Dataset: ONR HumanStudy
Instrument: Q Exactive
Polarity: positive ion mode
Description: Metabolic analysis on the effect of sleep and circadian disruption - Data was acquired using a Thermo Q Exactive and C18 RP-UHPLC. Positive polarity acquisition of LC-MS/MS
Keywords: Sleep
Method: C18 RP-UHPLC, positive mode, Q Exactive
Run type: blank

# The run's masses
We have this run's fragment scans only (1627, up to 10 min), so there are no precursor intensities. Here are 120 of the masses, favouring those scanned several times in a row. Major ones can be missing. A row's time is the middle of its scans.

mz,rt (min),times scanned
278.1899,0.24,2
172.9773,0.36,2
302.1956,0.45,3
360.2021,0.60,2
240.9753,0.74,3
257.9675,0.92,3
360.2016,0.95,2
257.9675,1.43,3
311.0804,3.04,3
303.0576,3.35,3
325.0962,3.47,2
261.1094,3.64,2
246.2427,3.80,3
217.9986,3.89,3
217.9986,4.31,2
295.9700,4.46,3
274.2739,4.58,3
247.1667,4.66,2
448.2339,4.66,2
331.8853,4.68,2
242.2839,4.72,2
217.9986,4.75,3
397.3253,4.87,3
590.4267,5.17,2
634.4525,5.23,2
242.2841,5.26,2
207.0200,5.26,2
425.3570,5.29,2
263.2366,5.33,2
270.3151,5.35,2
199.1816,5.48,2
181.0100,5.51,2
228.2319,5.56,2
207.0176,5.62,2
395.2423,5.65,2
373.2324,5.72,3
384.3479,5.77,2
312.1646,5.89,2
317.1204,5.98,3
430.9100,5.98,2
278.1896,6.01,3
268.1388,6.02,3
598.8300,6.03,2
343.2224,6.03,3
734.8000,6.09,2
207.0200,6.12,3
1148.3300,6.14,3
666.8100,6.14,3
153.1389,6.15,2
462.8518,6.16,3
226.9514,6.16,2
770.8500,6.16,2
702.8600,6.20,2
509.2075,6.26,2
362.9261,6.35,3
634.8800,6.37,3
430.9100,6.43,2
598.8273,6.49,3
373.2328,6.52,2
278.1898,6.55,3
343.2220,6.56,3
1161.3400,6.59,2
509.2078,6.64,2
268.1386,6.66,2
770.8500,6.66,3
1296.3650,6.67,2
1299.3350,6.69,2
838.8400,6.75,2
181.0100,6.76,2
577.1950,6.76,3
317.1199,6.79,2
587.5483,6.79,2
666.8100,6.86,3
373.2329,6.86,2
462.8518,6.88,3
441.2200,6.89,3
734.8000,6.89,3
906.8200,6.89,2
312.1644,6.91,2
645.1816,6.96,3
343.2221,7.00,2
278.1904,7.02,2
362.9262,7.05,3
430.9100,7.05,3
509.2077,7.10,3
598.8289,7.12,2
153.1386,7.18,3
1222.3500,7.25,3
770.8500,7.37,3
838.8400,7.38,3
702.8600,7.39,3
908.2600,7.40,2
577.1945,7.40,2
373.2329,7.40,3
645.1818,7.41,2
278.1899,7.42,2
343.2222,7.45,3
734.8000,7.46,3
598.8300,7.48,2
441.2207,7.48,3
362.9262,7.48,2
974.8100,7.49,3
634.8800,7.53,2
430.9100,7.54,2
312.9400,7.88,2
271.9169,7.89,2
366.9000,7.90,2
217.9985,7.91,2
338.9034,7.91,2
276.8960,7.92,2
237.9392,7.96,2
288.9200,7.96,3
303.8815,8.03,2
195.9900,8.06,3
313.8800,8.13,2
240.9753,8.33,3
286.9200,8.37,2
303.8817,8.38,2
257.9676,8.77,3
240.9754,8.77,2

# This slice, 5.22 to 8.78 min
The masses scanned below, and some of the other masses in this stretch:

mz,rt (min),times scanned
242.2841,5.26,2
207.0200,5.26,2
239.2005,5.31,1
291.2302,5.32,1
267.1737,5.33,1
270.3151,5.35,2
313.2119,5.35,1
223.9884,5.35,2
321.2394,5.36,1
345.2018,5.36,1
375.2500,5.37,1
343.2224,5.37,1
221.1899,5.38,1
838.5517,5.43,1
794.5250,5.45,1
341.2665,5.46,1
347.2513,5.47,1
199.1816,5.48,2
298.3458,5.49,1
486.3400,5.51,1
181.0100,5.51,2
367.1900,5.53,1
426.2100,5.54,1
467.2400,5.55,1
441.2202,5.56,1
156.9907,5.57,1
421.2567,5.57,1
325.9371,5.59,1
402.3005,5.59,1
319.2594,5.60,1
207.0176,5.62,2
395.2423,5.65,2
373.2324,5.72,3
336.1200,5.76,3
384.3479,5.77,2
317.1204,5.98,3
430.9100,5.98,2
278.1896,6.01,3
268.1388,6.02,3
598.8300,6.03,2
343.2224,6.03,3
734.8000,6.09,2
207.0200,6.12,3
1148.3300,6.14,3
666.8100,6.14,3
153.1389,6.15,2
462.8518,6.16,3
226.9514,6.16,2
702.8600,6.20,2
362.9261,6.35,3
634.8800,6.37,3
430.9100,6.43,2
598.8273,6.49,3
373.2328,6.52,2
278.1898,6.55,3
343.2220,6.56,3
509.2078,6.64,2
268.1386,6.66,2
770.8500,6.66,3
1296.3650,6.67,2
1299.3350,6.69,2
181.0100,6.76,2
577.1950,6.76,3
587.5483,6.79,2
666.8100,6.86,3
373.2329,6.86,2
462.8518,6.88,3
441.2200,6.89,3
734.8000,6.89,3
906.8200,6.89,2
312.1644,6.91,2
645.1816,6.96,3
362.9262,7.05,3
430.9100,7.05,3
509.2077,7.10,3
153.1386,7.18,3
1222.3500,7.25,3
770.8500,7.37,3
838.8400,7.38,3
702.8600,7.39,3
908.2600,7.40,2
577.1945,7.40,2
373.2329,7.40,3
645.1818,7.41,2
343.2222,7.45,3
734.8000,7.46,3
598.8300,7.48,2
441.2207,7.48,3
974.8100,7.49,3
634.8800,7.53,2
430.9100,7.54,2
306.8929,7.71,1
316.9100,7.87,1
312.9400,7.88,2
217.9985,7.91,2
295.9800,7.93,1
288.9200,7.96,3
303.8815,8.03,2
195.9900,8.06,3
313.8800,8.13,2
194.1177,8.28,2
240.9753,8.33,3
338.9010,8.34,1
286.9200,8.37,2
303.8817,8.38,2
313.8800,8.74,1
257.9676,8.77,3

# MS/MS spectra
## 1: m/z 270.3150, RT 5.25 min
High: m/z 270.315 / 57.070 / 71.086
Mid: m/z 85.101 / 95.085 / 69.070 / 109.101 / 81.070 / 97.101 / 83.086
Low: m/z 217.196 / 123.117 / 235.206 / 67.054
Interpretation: Ion formula probably C18H40N+. A better scan would help confirm this.
Assigned peaks:
  270.315 precursor
  97.101 C7H13+
  85.101 C6H13+
  83.086 C6H11+
  71.086 C5H11+
  69.070 C5H9+
  57.070 C4H9+

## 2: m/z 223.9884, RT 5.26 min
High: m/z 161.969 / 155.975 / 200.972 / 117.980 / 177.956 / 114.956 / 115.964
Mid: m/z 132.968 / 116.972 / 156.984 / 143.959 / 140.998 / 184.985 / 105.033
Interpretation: Likely inorganic or metal-containing ion.

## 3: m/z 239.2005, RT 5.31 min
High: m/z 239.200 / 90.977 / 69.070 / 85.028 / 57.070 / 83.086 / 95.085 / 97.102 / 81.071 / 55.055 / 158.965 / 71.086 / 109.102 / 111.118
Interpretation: The ion is C15H27O2+.
Assigned peaks:
  239.200 precursor
  111.118 C8H15+
  109.102 C8H13+
  97.102 C7H13+
  95.085 C7H11+
  85.028 C4H5O2+
  83.086 C6H11+
  81.071 C6H9+
  71.086 C5H11+
  69.070 C5H9+
  57.070 C4H9+
  55.055 C4H7+

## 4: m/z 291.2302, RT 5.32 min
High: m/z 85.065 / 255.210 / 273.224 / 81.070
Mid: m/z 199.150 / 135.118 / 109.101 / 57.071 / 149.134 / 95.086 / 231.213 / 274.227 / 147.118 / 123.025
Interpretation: Ion formula probably C19H31O2+. May be an in-source fragment.
Assigned peaks:
  255.210 C19H27+ (loss of 2 H2O)
  231.213 C17H27+ (loss of C2H4O2)
  149.134 C11H17+
  147.118 C11H15+
  135.118 C10H15+
  109.101 C8H13+
  95.086 C7H11+
  85.065 C5H9O+
  81.070 C6H9+
  57.071 C4H9+

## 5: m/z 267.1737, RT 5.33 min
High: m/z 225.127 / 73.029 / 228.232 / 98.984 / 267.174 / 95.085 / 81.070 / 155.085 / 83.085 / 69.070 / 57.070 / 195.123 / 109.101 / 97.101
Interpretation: [M+H]+ of C12H27O4P; best candidate, uncertain: Tributyl phosphate, CCCCOP(=O)(OCCCC)OCCCC. A better scan would help confirm this.
Assigned peaks:
  267.174 precursor
  225.127 C9H22O4P+ (loss of C3H6)
  109.101 C8H13+
  98.984 H4O4P+
  97.101 C7H13+
  95.085 C7H11+
  83.085 C6H11+
  81.070 C6H9+
  69.070 C5H9+
  57.070 C4H9+
Candidates for C12H27O4P [M+H]+, with the chance of each:
  Tributyl phosphate, CCCCOP(=O)(OCCCC)OCCCC, p=0.53
  Triisobutyl phosphate, CC(C)COP(=O)(OCC(C)C)OCC(C)C, p=0.04
  not listed, p=0.43

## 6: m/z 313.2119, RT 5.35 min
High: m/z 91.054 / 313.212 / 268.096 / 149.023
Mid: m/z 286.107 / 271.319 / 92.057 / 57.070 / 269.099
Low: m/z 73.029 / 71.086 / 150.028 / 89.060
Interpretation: No annotation.

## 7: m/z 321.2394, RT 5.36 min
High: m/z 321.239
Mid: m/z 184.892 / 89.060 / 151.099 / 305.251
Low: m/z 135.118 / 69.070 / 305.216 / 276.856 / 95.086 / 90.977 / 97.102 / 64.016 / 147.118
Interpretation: Unassigned.

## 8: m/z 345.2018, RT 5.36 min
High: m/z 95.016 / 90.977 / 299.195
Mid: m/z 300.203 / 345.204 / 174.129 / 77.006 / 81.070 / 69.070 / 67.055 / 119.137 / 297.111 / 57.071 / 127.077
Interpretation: Ion formula probably C19H30NaO4+. Another ion of the same compound would help confirm this. Much of the strong signal is not assigned to this ion.

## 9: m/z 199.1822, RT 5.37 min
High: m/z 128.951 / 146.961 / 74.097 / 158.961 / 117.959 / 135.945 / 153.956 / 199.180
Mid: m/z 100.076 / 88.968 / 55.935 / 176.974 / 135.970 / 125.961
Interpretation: Ion formula probably C11H23N2O+. A better scan would help confirm this. Much of the strong signal is not assigned to this ion.

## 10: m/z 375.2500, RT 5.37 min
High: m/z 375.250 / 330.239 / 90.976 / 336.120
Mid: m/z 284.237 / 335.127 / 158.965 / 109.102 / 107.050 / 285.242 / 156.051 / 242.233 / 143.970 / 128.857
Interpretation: The ion is C21H36NaO4+. Another ion of the same compound would help confirm this. Much of the strong signal is not assigned to this ion.

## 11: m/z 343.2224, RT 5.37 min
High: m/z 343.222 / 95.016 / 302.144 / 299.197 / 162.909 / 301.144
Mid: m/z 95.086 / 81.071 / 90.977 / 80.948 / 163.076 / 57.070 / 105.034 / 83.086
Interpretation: Ion formula probably C20H32NaO3+. Another ion of the same compound would help confirm this. Much of the strong signal is not assigned to this ion.

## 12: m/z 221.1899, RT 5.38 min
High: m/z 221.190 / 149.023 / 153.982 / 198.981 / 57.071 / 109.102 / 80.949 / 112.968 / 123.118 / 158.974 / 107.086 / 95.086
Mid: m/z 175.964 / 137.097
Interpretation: Likely formula C15H24O ([M+H]+, ion C15H25O+).

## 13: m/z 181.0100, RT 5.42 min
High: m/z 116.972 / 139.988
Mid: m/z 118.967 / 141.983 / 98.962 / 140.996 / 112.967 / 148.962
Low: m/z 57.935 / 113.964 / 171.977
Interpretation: Likely inorganic or metal-containing ion. A better scan would help confirm this.

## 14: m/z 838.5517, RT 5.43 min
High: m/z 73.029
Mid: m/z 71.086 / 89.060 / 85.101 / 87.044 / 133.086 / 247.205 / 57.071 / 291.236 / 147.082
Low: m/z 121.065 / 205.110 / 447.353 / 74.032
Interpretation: Likely formula C42H76O15 ([M+NH4]+, ion C42H80NO15+).
Assigned peaks:
  247.205 C17H27O+
  133.086 C6H13O3+
  121.065 C8H9O+
  89.060 C4H9O2+
  87.044 C4H7O2+
  85.101 C6H13+
  73.029 C3H5O2+
  71.086 C5H11+
  57.071 C4H9+
Candidates for C42H76O15 [M+NH4]+, with the chance of each:
  CCCCCCCCCc1ccc(OCCOCCOCCOCCOCCOCCOCCOCCOCCOCCOCCOCCOCCC(=O)O)cc1, p=0.20
  CCCCCCCCCc1ccc(OCCOCCOCCOCCOCCOCCOCCOCCOCCOCCOCCOCCOCCOC=O)cc1 (in silico), p=0.13
  CCCCCCCCCc1ccc(OCCOCCOCCOCCOCCOCCOCCOCCOCCOCCOCCOCCOCC(=O)OC)cc1, p=0.05
  not listed, p=0.62

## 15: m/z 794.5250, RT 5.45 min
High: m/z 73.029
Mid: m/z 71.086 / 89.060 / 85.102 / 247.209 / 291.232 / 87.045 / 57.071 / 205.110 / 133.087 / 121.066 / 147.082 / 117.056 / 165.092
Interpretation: Likely formula C40H72O14 ([M+NH4]+, ion C40H76NO14+).
Assigned peaks:
  291.232 C19H31O2+
  165.092 C10H13O2+
  121.066 C8H9O+
  117.056 C5H9O3+
  89.060 C4H9O2+
  87.045 C4H7O2+
  85.102 C6H13+
  73.029 C3H5O2+
  71.086 C5H11+
  57.071 C4H9+
Candidates for C40H72O14 [M+NH4]+, with the chance of each:
  CCCCCCCCCc1ccc(OCCOCCOCCOCCOCCOCCOCCOCCOCCOCCOCCOCC(=O)OC)cc1, p=0.12
  CCCCCCCCCc1ccc(OCCOCCOCCOCCOCCOCCOCCOCCOCCOCCOCCOCCC(=O)O)cc1, p=0.10
  CCCCCCCCCc1ccc(OCCOCCOCCOCCOCCOCCOCCOCCOCCOCCOCCOCCOC=O)cc1 (in silico), p=0.06
  not listed, p=0.72

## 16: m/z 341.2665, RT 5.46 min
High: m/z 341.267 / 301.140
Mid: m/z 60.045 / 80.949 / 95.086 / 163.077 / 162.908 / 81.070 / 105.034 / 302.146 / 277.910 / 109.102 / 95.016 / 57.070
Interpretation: The ion is C18H38NaO4+. Another ion of the same compound would help confirm this.

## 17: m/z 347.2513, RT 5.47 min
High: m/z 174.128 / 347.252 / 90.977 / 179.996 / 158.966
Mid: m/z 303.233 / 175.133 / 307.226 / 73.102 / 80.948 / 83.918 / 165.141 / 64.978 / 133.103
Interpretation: The ion at 174.128 would be the monomer if this is a proton-bound dimer.

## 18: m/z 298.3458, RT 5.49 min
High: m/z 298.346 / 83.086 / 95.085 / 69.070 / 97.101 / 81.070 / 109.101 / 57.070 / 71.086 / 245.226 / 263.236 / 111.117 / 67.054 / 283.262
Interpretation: Formula candidates: C20H44N+, score 0.35.

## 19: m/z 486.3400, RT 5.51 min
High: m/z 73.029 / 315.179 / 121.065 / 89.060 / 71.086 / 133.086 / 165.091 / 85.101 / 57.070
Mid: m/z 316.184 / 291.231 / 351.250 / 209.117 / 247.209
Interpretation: Likely formula C26H44O7 ([M+NH4]+, ion C26H48NO7+).
Assigned peaks:
  351.250 C21H35O4+
  315.179 C16H27O6+
  291.231 C19H31O2+
  209.117 C12H17O3+
  165.091 C10H13O2+
  121.065 C8H9O+
  85.101 C6H13+
  73.029 C3H5O2+
  71.086 C5H11+
  57.070 C4H9+

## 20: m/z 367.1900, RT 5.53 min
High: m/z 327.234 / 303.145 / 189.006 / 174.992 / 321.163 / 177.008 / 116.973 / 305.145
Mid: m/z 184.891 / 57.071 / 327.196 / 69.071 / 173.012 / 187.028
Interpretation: No annotation.

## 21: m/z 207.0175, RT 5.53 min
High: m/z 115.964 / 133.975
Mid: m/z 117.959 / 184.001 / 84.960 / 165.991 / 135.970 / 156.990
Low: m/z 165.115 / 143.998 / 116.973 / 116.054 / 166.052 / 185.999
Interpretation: Likely inorganic or metal-containing ion.

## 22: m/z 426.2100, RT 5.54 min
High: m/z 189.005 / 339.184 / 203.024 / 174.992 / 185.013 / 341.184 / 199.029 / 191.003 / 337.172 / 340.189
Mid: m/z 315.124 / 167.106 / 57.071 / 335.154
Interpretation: Unassigned.

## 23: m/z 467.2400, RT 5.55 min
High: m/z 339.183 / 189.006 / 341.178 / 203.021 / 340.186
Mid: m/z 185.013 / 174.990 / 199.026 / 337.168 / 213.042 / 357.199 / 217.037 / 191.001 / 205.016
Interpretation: No confident match or formula.

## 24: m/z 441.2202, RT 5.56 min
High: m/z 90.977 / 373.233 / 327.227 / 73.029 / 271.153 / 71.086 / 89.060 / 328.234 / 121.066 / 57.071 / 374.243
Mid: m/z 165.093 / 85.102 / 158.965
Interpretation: Unassigned.

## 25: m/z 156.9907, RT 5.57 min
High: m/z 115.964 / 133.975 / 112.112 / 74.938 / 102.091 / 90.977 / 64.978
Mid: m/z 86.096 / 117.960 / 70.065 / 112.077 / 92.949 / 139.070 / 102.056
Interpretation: Likely inorganic or metal-containing ion. A better scan would help confirm this.

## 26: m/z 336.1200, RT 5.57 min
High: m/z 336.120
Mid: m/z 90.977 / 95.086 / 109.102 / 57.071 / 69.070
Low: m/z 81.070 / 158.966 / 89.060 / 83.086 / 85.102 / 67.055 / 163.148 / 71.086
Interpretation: Ion formula probably C18H19NNaO4+.
Assigned peaks:
  336.120 precursor
  109.102 C8H13+
  95.086 C7H11+
  85.102 C6H13+
  83.086 C6H11+
  81.070 C6H9+
  71.086 C5H11+
  69.070 C5H9+
  67.055 C5H7+
  57.071 C4H9+

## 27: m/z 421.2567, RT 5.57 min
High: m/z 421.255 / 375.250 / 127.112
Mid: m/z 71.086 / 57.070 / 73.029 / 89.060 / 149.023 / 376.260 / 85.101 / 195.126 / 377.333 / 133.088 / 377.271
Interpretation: Mass differences fit CH2O2 to 375.250.

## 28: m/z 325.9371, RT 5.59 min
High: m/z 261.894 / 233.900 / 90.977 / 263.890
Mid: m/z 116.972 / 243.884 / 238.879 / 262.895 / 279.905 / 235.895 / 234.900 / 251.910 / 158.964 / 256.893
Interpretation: Likely inorganic or metal-containing ion.

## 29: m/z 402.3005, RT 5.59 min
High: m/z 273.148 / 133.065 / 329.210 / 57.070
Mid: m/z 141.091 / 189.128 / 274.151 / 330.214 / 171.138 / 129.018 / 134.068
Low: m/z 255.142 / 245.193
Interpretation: Ion formula probably C23H41NNaO3+. Another ion of the same compound would help confirm this.
Assigned peaks:
  329.210 C19H30NaO3+ (loss of C4H11N)
  273.148 C15H22NaO3+
  189.128 C13H17O+
  171.138 C10H19O2+
  141.091 C8H13O2+
  133.065 C9H9O+
  57.070 C4H9+

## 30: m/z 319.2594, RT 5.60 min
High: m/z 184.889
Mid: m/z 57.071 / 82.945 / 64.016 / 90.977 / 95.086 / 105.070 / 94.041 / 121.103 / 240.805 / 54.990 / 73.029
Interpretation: Unassigned.

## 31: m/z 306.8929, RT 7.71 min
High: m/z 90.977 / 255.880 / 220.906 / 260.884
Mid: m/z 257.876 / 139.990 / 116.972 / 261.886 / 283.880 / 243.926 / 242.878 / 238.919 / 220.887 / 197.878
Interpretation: Likely inorganic or metal-containing ion.

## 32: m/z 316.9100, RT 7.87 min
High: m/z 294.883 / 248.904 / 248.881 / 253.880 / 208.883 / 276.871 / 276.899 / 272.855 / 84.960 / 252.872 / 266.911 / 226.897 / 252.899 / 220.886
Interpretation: Likely inorganic or metal-containing ion.

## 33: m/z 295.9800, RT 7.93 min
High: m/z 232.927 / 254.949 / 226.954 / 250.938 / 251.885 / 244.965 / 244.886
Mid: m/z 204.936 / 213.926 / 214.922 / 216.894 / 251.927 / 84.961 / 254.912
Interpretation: Likely inorganic or metal-containing ion.

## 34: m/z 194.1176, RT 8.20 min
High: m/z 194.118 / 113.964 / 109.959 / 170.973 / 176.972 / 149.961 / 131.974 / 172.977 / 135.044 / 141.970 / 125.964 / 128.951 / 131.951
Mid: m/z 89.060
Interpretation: Likely inorganic or metal-containing ion.

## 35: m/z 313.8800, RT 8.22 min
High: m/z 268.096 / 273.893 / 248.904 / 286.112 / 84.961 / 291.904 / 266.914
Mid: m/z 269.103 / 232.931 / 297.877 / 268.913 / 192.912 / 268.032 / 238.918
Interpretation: Likely inorganic or metal-containing ion.

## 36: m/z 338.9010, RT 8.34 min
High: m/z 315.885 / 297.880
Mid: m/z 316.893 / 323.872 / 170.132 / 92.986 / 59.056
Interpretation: Likely inorganic or metal-containing ion.

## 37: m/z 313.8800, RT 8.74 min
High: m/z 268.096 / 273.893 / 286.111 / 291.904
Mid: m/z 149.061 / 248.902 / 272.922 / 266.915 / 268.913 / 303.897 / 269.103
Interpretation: Likely inorganic or metal-containing ion. A better scan would help confirm this.

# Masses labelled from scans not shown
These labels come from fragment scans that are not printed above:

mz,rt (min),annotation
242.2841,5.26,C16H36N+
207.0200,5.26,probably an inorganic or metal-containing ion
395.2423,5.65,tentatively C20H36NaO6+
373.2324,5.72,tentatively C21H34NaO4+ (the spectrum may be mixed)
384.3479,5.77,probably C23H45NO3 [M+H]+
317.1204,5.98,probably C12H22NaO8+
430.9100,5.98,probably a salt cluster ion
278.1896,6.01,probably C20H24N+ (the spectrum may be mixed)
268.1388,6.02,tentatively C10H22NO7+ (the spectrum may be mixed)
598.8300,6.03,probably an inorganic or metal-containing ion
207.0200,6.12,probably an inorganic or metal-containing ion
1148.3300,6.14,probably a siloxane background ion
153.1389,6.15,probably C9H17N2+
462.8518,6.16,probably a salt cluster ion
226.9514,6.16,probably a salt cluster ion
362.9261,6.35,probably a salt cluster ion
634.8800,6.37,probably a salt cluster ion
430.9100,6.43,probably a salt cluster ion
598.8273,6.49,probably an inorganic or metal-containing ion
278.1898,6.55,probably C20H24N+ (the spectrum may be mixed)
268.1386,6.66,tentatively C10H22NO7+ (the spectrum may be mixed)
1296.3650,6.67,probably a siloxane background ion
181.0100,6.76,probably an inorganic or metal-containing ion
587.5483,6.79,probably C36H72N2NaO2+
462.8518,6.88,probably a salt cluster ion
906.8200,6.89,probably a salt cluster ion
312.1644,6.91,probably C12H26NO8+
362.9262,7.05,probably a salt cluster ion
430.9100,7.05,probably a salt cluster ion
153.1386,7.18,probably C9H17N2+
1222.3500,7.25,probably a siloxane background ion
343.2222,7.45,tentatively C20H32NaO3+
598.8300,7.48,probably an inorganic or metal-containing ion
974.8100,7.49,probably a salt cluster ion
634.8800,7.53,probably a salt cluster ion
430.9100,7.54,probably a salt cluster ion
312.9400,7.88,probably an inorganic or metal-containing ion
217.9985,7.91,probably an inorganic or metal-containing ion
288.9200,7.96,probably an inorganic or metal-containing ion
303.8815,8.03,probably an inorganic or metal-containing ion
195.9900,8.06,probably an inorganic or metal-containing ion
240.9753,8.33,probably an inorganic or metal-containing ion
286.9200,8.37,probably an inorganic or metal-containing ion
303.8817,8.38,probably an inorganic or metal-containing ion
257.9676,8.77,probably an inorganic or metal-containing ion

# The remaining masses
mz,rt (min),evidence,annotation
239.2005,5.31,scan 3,C15H27O2+
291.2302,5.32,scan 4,tentatively C19H31O2+
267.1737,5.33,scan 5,"tentatively Tributyl phosphate, C12H27O4P [M+H]+, usually a lab contaminant"
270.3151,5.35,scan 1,tentatively C18H40N+
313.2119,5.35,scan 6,unlabelled
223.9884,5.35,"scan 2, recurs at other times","probably an inorganic or metal-containing ion (perhaps background, or a peak's tail)"
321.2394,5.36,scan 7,unlabelled
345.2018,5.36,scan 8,tentatively C19H30NaO4+ (the spectrum may be mixed)
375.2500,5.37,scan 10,probably C21H36NaO4+ (the spectrum may be mixed)
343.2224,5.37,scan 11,tentatively C20H32NaO3+ (the spectrum may be mixed)
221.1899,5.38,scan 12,probably C15H24O [M+H]+
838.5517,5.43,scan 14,"probably C42H76O15 [M+NH4]+, in a PEG-type series, so probably a contaminant"
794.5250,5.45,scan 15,"probably C40H72O14 [M+NH4]+, in a PEG-type series, so probably a contaminant"
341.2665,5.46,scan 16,probably C18H38NaO4+
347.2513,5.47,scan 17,unlabelled
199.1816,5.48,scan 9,tentatively C11H23N2O+ (the spectrum may be mixed)
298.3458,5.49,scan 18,unlabelled
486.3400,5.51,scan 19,"probably C26H44O7 [M+NH4]+, in a PEG-type series, so probably a contaminant"
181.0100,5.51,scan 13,probably an inorganic or metal-containing ion
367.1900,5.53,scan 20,unlabelled
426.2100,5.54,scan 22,unlabelled
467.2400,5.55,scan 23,unlabelled
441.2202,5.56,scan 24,unlabelled
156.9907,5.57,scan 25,probably an inorganic or metal-containing ion
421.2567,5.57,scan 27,unlabelled
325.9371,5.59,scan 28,probably an inorganic or metal-containing ion
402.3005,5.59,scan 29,tentatively C23H41NNaO3+
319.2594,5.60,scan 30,unlabelled
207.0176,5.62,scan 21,probably an inorganic or metal-containing ion
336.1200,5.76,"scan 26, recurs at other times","tentatively C18H19NNaO4+ (perhaps background, or a peak's tail)"
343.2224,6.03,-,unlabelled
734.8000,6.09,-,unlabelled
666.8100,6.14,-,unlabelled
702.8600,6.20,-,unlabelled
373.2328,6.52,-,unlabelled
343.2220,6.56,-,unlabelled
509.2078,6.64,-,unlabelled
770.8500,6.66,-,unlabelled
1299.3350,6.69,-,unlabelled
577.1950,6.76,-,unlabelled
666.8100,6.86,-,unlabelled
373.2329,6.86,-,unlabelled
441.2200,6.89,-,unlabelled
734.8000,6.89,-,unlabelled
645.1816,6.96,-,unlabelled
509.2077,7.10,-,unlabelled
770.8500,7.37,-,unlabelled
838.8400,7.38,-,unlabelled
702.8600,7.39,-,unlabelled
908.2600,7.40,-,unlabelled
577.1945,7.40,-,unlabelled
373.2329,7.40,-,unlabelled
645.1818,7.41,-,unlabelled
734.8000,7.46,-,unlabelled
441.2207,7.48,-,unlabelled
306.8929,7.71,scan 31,probably an inorganic or metal-containing ion
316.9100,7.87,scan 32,probably an inorganic or metal-containing ion
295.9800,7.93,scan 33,probably an inorganic or metal-containing ion
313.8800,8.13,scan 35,probably an inorganic or metal-containing ion
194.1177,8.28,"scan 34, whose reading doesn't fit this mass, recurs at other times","unlabelled (perhaps background, or a peak's tail)"
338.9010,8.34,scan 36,probably an inorganic or metal-containing ion
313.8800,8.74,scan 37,probably an inorganic or metal-containing ion